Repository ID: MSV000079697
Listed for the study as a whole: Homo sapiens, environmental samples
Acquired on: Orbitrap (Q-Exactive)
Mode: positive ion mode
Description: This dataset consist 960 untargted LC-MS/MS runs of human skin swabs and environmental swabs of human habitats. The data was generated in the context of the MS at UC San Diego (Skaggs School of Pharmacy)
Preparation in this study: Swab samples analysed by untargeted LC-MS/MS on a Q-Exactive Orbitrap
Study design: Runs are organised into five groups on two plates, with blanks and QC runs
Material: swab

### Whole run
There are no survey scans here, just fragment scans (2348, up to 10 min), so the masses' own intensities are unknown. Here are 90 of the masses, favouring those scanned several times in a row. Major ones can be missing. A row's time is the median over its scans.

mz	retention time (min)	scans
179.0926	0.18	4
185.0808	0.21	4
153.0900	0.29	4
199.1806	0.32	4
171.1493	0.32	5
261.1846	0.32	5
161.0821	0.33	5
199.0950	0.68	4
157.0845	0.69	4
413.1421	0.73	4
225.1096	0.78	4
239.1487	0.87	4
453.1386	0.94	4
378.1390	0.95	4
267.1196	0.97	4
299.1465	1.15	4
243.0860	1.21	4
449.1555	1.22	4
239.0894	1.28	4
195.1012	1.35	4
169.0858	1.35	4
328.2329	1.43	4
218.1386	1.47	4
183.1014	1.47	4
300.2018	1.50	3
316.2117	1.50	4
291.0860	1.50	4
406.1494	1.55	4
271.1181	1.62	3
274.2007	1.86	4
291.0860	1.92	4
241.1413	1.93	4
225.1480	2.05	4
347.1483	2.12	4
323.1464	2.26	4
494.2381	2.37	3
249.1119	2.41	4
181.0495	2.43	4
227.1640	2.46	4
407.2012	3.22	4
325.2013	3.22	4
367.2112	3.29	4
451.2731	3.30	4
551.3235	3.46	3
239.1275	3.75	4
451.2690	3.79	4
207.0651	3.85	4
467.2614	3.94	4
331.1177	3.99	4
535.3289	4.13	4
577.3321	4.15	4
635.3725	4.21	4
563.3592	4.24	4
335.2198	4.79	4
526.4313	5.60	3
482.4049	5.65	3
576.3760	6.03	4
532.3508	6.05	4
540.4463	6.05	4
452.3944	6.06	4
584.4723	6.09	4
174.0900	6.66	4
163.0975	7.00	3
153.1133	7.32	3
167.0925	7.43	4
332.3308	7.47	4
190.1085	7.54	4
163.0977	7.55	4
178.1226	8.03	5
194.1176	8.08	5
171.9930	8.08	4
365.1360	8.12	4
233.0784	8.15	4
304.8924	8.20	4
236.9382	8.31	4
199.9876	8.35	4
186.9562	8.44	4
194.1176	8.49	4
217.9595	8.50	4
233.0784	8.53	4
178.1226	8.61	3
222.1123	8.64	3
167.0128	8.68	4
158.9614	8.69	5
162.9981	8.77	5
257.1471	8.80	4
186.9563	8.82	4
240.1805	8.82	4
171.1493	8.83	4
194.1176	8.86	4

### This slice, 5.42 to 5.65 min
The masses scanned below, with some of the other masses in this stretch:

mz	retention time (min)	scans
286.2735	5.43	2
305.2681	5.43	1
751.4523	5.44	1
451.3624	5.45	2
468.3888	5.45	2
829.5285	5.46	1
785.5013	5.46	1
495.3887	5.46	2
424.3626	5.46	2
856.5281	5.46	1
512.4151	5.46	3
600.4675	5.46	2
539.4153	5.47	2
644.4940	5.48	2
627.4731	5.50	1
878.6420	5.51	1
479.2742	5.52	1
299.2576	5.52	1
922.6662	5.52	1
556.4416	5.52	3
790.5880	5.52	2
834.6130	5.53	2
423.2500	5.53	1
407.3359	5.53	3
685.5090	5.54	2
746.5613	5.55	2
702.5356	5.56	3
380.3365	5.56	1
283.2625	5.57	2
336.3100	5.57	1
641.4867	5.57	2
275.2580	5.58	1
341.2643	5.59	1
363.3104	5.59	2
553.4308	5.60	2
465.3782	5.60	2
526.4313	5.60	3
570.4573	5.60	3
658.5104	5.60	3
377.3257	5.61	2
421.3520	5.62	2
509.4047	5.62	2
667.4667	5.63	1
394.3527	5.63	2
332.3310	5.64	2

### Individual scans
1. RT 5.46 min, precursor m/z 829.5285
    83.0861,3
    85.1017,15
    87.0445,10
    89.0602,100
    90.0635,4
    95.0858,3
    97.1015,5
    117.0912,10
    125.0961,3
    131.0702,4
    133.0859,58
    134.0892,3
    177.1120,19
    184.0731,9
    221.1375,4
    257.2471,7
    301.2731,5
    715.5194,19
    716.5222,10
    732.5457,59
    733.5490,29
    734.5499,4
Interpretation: Likely formula C42H78O14 ([M+Na]+, ion C42H78NaO14+). This ion alone may not settle the call. (p = 0.78).
Assigned peaks: 733.5490: C40H77O11+ (C2HNaO3 lost) | 715.5194: C36H75O13+ (C6H3NaO lost) | 301.2731: C18H37O3+ | 257.2471: C16H33O2+ | 177.1120: C8H17O4+ | 133.0859: C6H13O3+ | 117.0912: C6H13O2+ | 97.1015: C7H13+ | 89.0602: C4H9O2+ | 87.0445: C4H7O2+ | 85.1017: C6H13+

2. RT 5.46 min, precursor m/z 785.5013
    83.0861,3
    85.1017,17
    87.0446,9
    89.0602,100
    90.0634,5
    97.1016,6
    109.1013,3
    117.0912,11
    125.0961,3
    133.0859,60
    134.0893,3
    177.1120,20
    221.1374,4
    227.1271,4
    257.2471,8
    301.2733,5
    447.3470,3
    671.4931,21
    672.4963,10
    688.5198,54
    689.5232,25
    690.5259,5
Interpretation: Small ions: 133.0859 C6H13O3+, 117.0912 C6H13O2+, 97.1016 C7H13+, 89.0602 C4H9O2+, 87.0446 C4H7O2+, 85.1017 C6H13+. Often a marker: 133.0859 (polyethylene glycol unit), 89.0602 (polyethylene glycol unit); isomers are possible.

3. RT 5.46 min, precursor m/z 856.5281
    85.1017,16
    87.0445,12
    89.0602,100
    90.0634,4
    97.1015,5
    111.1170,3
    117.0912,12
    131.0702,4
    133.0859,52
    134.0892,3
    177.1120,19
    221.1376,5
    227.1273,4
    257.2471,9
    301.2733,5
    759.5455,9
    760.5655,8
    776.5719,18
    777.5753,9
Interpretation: Tentatively CCCCCCCCCCCCOCCOCCOCCOCCOCCOCCOCCOCCOCCOCCOCCOCCOCCOS(=O)(=O)O or a related isomer (C38H78O17S, [M+NH4]+). (p = 0.52).
Assigned peaks: 759.5455: C38H79O14+ (H3NO3S lost) | 301.2733: C18H37O3+ | 257.2471: C16H33O2+ | 221.1376: C10H21O5+ | 177.1120: C8H17O4+ | 133.0859: C6H13O3+ | 117.0912: C6H13O2+ | 97.1015: C7H13+ | 89.0602: C4H9O2+ | 87.0445: C4H7O2+ | 85.1017: C6H13+

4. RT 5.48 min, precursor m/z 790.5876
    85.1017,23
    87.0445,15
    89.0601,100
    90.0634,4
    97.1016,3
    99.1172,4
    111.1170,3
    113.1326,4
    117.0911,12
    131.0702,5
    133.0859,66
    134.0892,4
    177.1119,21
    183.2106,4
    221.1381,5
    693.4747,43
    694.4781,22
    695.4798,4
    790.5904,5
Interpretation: Tentatively CCCCCCCCCCCCCOCCOCCOCCOCCOCCOCCOCCOCCOCCOCCOCCOCCOCCO or a related isomer (C39H80O14, [M+NH4]+). (p = 0.52).
Assigned peaks: 790.5904: precursor | 221.1381: C10H21O5+ | 177.1119: C8H17O4+ | 133.0859: C6H13O3+ | 131.0702: C6H11O3+ | 117.0911: C6H13O2+ | 89.0601: C4H9O2+ | 87.0445: C4H7O2+ | 85.1017: C6H13+
Candidates for C39H80O14 [M+NH4]+, with the chance of each: CCCCCCCCCCCCCOCCOCCOCCOCCOCCOCCOCCOCCOCCOCCOCCOCCOCCO, p=34% | CC(C)CCCCCCCCCCOCCOCCOCCOCCOCCOCCOCCOCCOCCOCCOCCOCCOCCO, p=5% | something else, p=61%

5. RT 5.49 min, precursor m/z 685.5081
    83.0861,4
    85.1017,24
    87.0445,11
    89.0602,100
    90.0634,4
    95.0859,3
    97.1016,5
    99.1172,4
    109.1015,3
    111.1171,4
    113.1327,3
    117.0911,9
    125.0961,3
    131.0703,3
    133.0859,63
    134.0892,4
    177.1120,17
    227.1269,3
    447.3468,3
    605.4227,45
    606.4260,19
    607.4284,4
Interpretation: Likely formula C35H72O12 ([M+H]+, ion C35H73O12+). (p = 0.84). Likely class: Organooxygen compounds. This scan alone may not settle the call.
Assigned peaks: 177.1120: C8H17O4+ | 133.0859: C6H13O3+ | 117.0911: C6H13O2+ | 97.1016: C7H13+ | 89.0602: C4H9O2+ | 87.0445: C4H7O2+ | 85.1017: C6H13+ | 83.0861: C6H11+

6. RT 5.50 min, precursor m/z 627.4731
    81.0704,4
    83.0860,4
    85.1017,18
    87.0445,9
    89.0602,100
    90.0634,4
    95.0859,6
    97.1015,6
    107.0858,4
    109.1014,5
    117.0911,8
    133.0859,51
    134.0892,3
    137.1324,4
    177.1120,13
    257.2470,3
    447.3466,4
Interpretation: Small ions: 133.0859 C6H13O3+, 117.0911 C6H13O2+, 97.1015 C7H13+, 95.0859 C7H11+, 89.0602 C4H9O2+, 87.0445 C4H7O2+, 85.1017 C6H13+. Often a marker: 133.0859 (polyethylene glycol unit), 89.0602 (polyethylene glycol unit); isomers are possible.

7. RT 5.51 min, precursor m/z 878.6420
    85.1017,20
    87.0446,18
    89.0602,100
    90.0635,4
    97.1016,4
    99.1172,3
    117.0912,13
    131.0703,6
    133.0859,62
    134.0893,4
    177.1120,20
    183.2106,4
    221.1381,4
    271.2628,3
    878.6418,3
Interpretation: Likely formula C43H88O16 ([M+NH4]+, ion C43H92NO16+). (p = 0.71).
Assigned peaks: 878.6418: precursor | 177.1120: C8H17O4+ | 133.0859: C6H13O3+ | 131.0703: C6H11O3+ | 117.0912: C6H13O2+ | 89.0602: C4H9O2+ | 87.0446: C4H7O2+ | 85.1017: C6H13+
Candidates for C43H88O16 [M+NH4]+, with the chance of each: CCCCCCCCCCCCCOCCOCCOCCOCCOCCOCCOCCOCCOCCOCCOCCOCCOCCOCCOCCO, p=36% | CC(C)CCCCCCCCCCOCCOCCOCCOCCOCCOCCOCCOCCOCCOCCOCCOCCOCCOCCOCCO, p=7% | something else, p=57%

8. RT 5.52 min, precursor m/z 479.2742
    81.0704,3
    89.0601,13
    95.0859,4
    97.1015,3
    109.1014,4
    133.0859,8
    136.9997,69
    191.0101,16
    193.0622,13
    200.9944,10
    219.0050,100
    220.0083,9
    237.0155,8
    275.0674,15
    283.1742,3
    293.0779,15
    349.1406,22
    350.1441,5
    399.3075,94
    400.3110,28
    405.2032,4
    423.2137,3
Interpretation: Precursor loses HPO3 to 399.3075. Small ions: 133.0859 C6H13O3+, 89.0601 C4H9O2+.

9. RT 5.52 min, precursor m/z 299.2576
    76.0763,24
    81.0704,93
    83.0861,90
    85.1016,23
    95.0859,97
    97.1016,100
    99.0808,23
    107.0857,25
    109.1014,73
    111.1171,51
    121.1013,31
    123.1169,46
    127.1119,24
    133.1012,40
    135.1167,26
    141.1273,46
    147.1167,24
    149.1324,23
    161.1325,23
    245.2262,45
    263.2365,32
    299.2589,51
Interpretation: Likely formula C18H34O3 ([M+H]+, ion C18H35O3+). (p = 0.81).
Assigned peaks: 299.2589: precursor | 263.2365: C18H31O+ (2 H2O lost) | 245.2262: C18H29+ (3 H2O lost) | 161.1325: C12H17+ | 149.1324: C11H17+ | 147.1167: C11H15+ | 141.1273: C9H17O+ (C9H18O2 lost) | 135.1167: C10H15+ | 133.1012: C10H13+ | 127.1119: C8H15O+ (C10H20O2 lost) | 123.1169: C9H15+ (C9H20O3 lost) | 121.1013: C9H13+ | 111.1171: C8H15+ (C10H20O3 lost) | 109.1014: C8H13+ (C10H22O3 lost) | 107.0857: C8H11+ | 99.0808: C6H11O+ | 97.1016: C7H13+ | 95.0859: C7H11+ | 85.1016: C6H13+ | 83.0861: C6H11+ | 81.0704: C6H9+
Candidates for C18H34O3 [M+H]+, with the chance of each: FA 18:1+1O, CCCCCCCCC1OC1CCCCCCCC(=O)O, p=31% | 10-Oxooctadecanoic acid, CCCCCCCCC(=O)CCCCCCCCC(=O)O, p=5% | 12-Oxooctadecanoic acid, CCCCCCC(=O)CCCCCCCCCCC(=O)O, p=4% | something else, p=60%

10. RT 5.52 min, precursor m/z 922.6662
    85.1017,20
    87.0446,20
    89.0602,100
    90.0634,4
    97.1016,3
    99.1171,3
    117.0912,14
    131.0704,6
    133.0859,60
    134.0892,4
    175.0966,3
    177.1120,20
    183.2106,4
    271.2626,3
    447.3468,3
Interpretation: Likely formula C45H92O17 ([M+NH4]+, ion C45H96NO17+). (p = 0.88).
Assigned peaks: 183.2106: C13H27+ | 177.1120: C8H17O4+ | 133.0859: C6H13O3+ | 131.0704: C6H11O3+ | 117.0912: C6H13O2+ | 89.0602: C4H9O2+ | 87.0446: C4H7O2+ | 85.1017: C6H13+
Candidates for C45H92O17 [M+NH4]+, with the chance of each: CCCCCCCCCCOCC(C)OCC(C)OCC(C)OCCOCCOCCOCCOCCOCCOCCOCCOCCOCCOCCOCCOCCO (in silico), p=17% | something else, p=83%

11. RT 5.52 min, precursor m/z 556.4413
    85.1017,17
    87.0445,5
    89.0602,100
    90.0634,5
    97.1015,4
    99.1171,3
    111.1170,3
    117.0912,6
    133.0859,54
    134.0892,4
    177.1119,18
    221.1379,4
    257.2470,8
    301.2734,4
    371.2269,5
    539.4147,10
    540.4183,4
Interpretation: Tentatively Octaethylene glycol monododecyl ether, CCCCCCCCCCCCOCCOCCOCCOCCOCCOCCOCCOCCO or a related isomer (C28H58O9, [M+NH4]+). (p = 0.58).
Assigned peaks: 539.4147: C28H59O9+ (NH3 lost) | 371.2269: C16H35O9+ (C12H27N lost) | 301.2734: C18H37O3+ | 257.2470: C16H33O2+ | 177.1119: C8H17O4+ | 133.0859: C6H13O3+ | 117.0912: C6H13O2+ | 97.1015: C7H13+ | 89.0602: C4H9O2+ | 87.0445: C4H7O2+ | 85.1017: C6H13+

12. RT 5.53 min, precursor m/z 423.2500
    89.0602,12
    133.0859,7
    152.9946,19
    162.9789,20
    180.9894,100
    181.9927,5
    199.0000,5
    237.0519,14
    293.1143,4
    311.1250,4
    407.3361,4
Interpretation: [M+H]+ of C20H39O7P, probably dibutyl 2-dibutoxyphosphorylbutanedioate, CCCCOC(=O)CC(C(=O)OCCCC)P(=O)(OCCCC)OCCCC. (p = 0.75).
Assigned peaks: 311.1250: C12H24O7P+ (C8H16 lost) | 237.0519: C8H14O6P+ (C12H26O lost) | 199.0000: C4H8O7P+ | 180.9894: C4H6O6P+ | 162.9789: C4H4O5P+ | 152.9946: C3H6O5P+ | 133.0859: C6H13O3+ | 89.0602: C4H9O2+
Candidates for C20H39O7P [M+H]+, with the chance of each: dibutyl 2-dibutoxyphosphorylbutanedioate, CCCCOC(=O)CC(C(=O)OCCCC)P(=O)(OCCCC)OCCCC, p=75% | something else, p=25%

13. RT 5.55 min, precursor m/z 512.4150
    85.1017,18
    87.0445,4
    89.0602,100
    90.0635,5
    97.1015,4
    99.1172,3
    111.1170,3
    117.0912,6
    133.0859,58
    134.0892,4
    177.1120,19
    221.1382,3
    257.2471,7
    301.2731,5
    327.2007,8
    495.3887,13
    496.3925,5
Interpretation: [M+NH4]+ of C26H54O8; probably Dodecylheptaglycol, CCCCCCCCCCCCOCCOCCOCCOCCOCCOCCOCCO or a near isomer. (p = 0.70).
Assigned peaks: 495.3887: C26H55O8+ (NH3 lost) | 327.2007: C14H31O8+ (C12H27N lost) | 257.2471: C16H33O2+ | 177.1120: C8H17O4+ | 133.0859: C6H13O3+ | 117.0912: C6H13O2+ | 89.0602: C4H9O2+ | 85.1017: C6H13+

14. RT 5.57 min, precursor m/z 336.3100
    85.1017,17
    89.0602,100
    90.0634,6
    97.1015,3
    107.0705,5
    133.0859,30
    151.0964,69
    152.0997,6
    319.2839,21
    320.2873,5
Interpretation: [M+NH4]+ of C18H38O4; probably Triethylene Glycol Monododecyl Ether, CCCCCCCCCCCCOCCOCCOCCO or a near isomer. (p = 0.72).
Assigned peaks: 319.2839: C18H39O4+ (NH3 lost) | 151.0964: C6H15O4+ (C12H27N lost) | 107.0705: C4H11O3+ | 85.1017: C6H13+

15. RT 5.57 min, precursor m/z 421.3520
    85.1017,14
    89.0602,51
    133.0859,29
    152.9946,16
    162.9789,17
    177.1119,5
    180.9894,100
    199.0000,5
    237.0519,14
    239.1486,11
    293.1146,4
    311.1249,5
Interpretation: Likely formula C23H48O6 ([M+H]+, ion C23H49O6+). Some main peaks are unassigned, so the spectrum may be mixed.

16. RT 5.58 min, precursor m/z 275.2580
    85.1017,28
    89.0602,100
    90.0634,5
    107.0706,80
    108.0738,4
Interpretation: [M+H]+ of C16H34O3; probably 2-(2-dodecoxyethoxy)ethanol, CCCCCCCCCCCCOCCOCCO or a near isomer. (p = 0.76).
Assigned peaks: 107.0706: C4H11O3+ (C12H24 lost) | 85.1017: C6H13+ (C10H22O3 lost)

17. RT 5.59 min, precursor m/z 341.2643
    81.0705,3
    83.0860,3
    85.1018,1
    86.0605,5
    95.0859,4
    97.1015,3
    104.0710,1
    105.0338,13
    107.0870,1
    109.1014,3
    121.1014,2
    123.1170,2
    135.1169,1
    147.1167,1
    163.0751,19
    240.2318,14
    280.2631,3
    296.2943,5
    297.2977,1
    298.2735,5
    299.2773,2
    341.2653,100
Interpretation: Elutes with scan 14, and the two masses fit one molecule, C18H38O4, as [M+NH4]+ there and [M+Na]+ here. So this ion is probably C18H38NaO4+.

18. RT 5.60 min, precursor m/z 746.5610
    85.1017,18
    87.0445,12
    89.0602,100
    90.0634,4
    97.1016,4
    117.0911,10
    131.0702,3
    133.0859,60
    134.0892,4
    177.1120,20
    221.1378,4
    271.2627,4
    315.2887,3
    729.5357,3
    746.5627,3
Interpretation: Tentatively CCCCCCCCCCCCCOCCOCCOCCOCCOCCOCCOCCOCCOCCOCCOCCOCCO or a related isomer (C37H76O13, [M+NH4]+). (p = 0.51).
Assigned peaks: 746.5627: precursor | 221.1378: C10H21O5+ | 177.1120: C8H17O4+ | 133.0859: C6H13O3+ | 117.0911: C6H13O2+ | 89.0602: C4H9O2+ | 87.0445: C4H7O2+ | 85.1017: C6H13+
Candidates for C37H76O13 [M+NH4]+, with the chance of each: CCCCCCCCCCCCCOCCOCCOCCOCCOCCOCCOCCOCCOCCOCCOCCOCCO, p=37% | CC(C)CCCCCCCCCCOCCOCCOCCOCCOCCOCCOCCOCCOCCOCCOCCOCCO, p=4% | something else, p=59%

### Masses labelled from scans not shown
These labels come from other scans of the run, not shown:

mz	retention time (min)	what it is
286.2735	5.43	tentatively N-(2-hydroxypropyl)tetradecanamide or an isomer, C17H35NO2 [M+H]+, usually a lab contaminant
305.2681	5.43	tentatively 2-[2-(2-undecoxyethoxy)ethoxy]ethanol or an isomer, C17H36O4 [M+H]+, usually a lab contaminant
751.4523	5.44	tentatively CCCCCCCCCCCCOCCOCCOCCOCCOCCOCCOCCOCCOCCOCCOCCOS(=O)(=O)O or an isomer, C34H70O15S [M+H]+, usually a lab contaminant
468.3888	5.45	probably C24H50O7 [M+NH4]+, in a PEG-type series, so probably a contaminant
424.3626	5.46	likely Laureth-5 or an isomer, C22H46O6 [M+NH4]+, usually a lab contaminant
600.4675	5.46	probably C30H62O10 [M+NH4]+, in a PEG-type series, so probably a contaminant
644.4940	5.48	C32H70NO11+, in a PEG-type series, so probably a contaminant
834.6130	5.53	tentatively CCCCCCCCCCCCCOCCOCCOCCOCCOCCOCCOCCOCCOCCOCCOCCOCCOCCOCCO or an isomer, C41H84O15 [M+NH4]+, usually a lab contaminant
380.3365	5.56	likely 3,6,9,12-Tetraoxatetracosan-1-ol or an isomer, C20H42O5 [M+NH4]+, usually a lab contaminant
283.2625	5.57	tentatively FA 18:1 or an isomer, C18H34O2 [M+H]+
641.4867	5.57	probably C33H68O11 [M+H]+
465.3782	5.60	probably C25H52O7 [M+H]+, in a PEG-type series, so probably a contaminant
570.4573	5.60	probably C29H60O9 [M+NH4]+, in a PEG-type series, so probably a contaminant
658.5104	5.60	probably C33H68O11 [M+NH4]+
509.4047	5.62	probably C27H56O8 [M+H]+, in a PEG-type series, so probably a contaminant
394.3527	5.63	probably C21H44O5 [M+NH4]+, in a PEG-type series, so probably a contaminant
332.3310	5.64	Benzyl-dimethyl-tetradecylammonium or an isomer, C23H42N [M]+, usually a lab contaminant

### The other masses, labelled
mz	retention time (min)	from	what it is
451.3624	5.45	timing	probably [M+H]+ of the molecule that gives 468.3888 (C24H50O7), in a PEG-type series, so probably a contaminant
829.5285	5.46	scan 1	probably C42H78O14 [M+Na]+
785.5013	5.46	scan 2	not assigned
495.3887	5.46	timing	probably [M+H]+ of the molecule that gives 512.4151 (likely Dodecylheptaglycol or an isomer), usually a lab contaminant
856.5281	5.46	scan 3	tentatively CCCCCCCCCCCCOCCOCCOCCOCCOCCOCCOCCOCCOCCOCCOCCOCCOCCOS(=O)(=O)O or an isomer, C38H78O17S [M+NH4]+, usually a lab contaminant
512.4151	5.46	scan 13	likely Dodecylheptaglycol or an isomer, C26H54O8 [M+NH4]+, usually a lab contaminant
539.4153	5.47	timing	probably [M+H]+ of the molecule that gives 556.4416 (tentatively Octaethylene glycol monododecyl ether or an isomer), usually a lab contaminant
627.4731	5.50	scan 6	not assigned
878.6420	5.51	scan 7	probably C43H88O16 [M+NH4]+
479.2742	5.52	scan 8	not assigned
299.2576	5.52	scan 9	probably C18H34O3 [M+H]+
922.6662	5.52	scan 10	probably C45H92O17 [M+NH4]+
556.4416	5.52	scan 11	tentatively Octaethylene glycol monododecyl ether or an isomer, C28H58O9 [M+NH4]+, usually a lab contaminant
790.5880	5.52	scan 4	tentatively CCCCCCCCCCCCCOCCOCCOCCOCCOCCOCCOCCOCCOCCOCCOCCOCCOCCO or an isomer, C39H80O14 [M+NH4]+, usually a lab contaminant
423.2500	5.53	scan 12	likely dibutyl 2-dibutoxyphosphorylbutanedioate, C20H39O7P [M+H]+, usually a lab contaminant
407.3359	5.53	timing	probably [M+H]+ of the molecule that gives 424.3626 (likely Laureth-5 or an isomer), usually a lab contaminant
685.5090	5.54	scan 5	probably C35H72O12 [M+H]+
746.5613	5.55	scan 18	tentatively CCCCCCCCCCCCCOCCOCCOCCOCCOCCOCCOCCOCCOCCOCCOCCOCCO or an isomer, C37H76O13 [M+NH4]+, usually a lab contaminant
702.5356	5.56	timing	probably [M+NH4]+ of the molecule that gives 685.5090 (C35H72O12)
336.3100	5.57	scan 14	likely Triethylene Glycol Monododecyl Ether or an isomer, C18H38O4 [M+NH4]+, usually a lab contaminant
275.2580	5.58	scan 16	likely 2-(2-dodecoxyethoxy)ethanol or an isomer, C16H34O3 [M+H]+, usually a lab contaminant
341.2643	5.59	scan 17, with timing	probably [M+Na]+ of the molecule that gives 336.3100 (likely Triethylene Glycol Monododecyl Ether or an isomer), usually a lab contaminant
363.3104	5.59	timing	probably [M+H]+ of the molecule that gives 380.3365 (likely 3,6,9,12-Tetraoxatetracosan-1-ol or an isomer), usually a lab contaminant
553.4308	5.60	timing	probably [M+H]+ of the molecule that gives 570.4573 (C29H60O9), in a PEG-type series, so probably a contaminant
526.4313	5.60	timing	probably [M+NH4]+ of the molecule that gives 509.4047 (C27H56O8), in a PEG-type series, so probably a contaminant
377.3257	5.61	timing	probably [M+H]+ of the molecule that gives 394.3527 (C21H44O5), in a PEG-type series, so probably a contaminant
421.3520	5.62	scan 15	probably C23H48O6 [M+H]+ (the spectrum may be mixed), in a PEG-type series, so probably a contaminant
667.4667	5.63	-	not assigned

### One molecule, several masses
- At 5.45 min, 2 masses probably come from one molecule, C24H50O7, in a PEG-type series, so probably a contaminant: 468.3888 [M+NH4]+ and 451.3624 [M+H]+.
- At 5.46 min, 2 masses probably come from one molecule, likely Laureth-5 or an isomer (C22H46O6), usually a lab contaminant: 424.3626 [M+NH4]+ and 407.3359 [M+H]+.
- At 5.46 min, 2 masses probably come from one molecule, likely Dodecylheptaglycol or an isomer (C26H54O8), usually a lab contaminant: 512.4151 [M+NH4]+ and 495.3887 [M+H]+.
- At 5.52 min, 2 masses probably come from one molecule, tentatively Octaethylene glycol monododecyl ether or an isomer (C28H58O9), usually a lab contaminant: 556.4416 [M+NH4]+ and 539.4153 [M+H]+.
- At 5.54 min, 2 masses probably come from one molecule, C35H72O12: 685.5090 [M+H]+ and 702.5356 [M+NH4]+.
- At 5.56 min, 2 masses probably come from one molecule, likely 3,6,9,12-Tetraoxatetracosan-1-ol or an isomer (C20H42O5), usually a lab contaminant: 380.3365 [M+NH4]+ and 363.3104 [M+H]+.
- At 5.57 min, 2 masses probably come from one molecule, likely Triethylene Glycol Monododecyl Ether or an isomer (C18H38O4), usually a lab contaminant: 336.3100 [M+NH4]+ and 341.2643 [M+Na]+.
- At 5.60 min, 2 masses probably come from one molecule, C29H60O9, in a PEG-type series, so probably a contaminant: 570.4573 [M+NH4]+ and 553.4308 [M+H]+.
- At 5.62 min, 2 masses probably come from one molecule, C27H56O8, in a PEG-type series, so probably a contaminant: 509.4047 [M+H]+ and 526.4313 [M+NH4]+.
- At 5.63 min, 2 masses probably come from one molecule, C21H44O5, in a PEG-type series, so probably a contaminant: 394.3527 [M+NH4]+ and 377.3257 [M+H]+.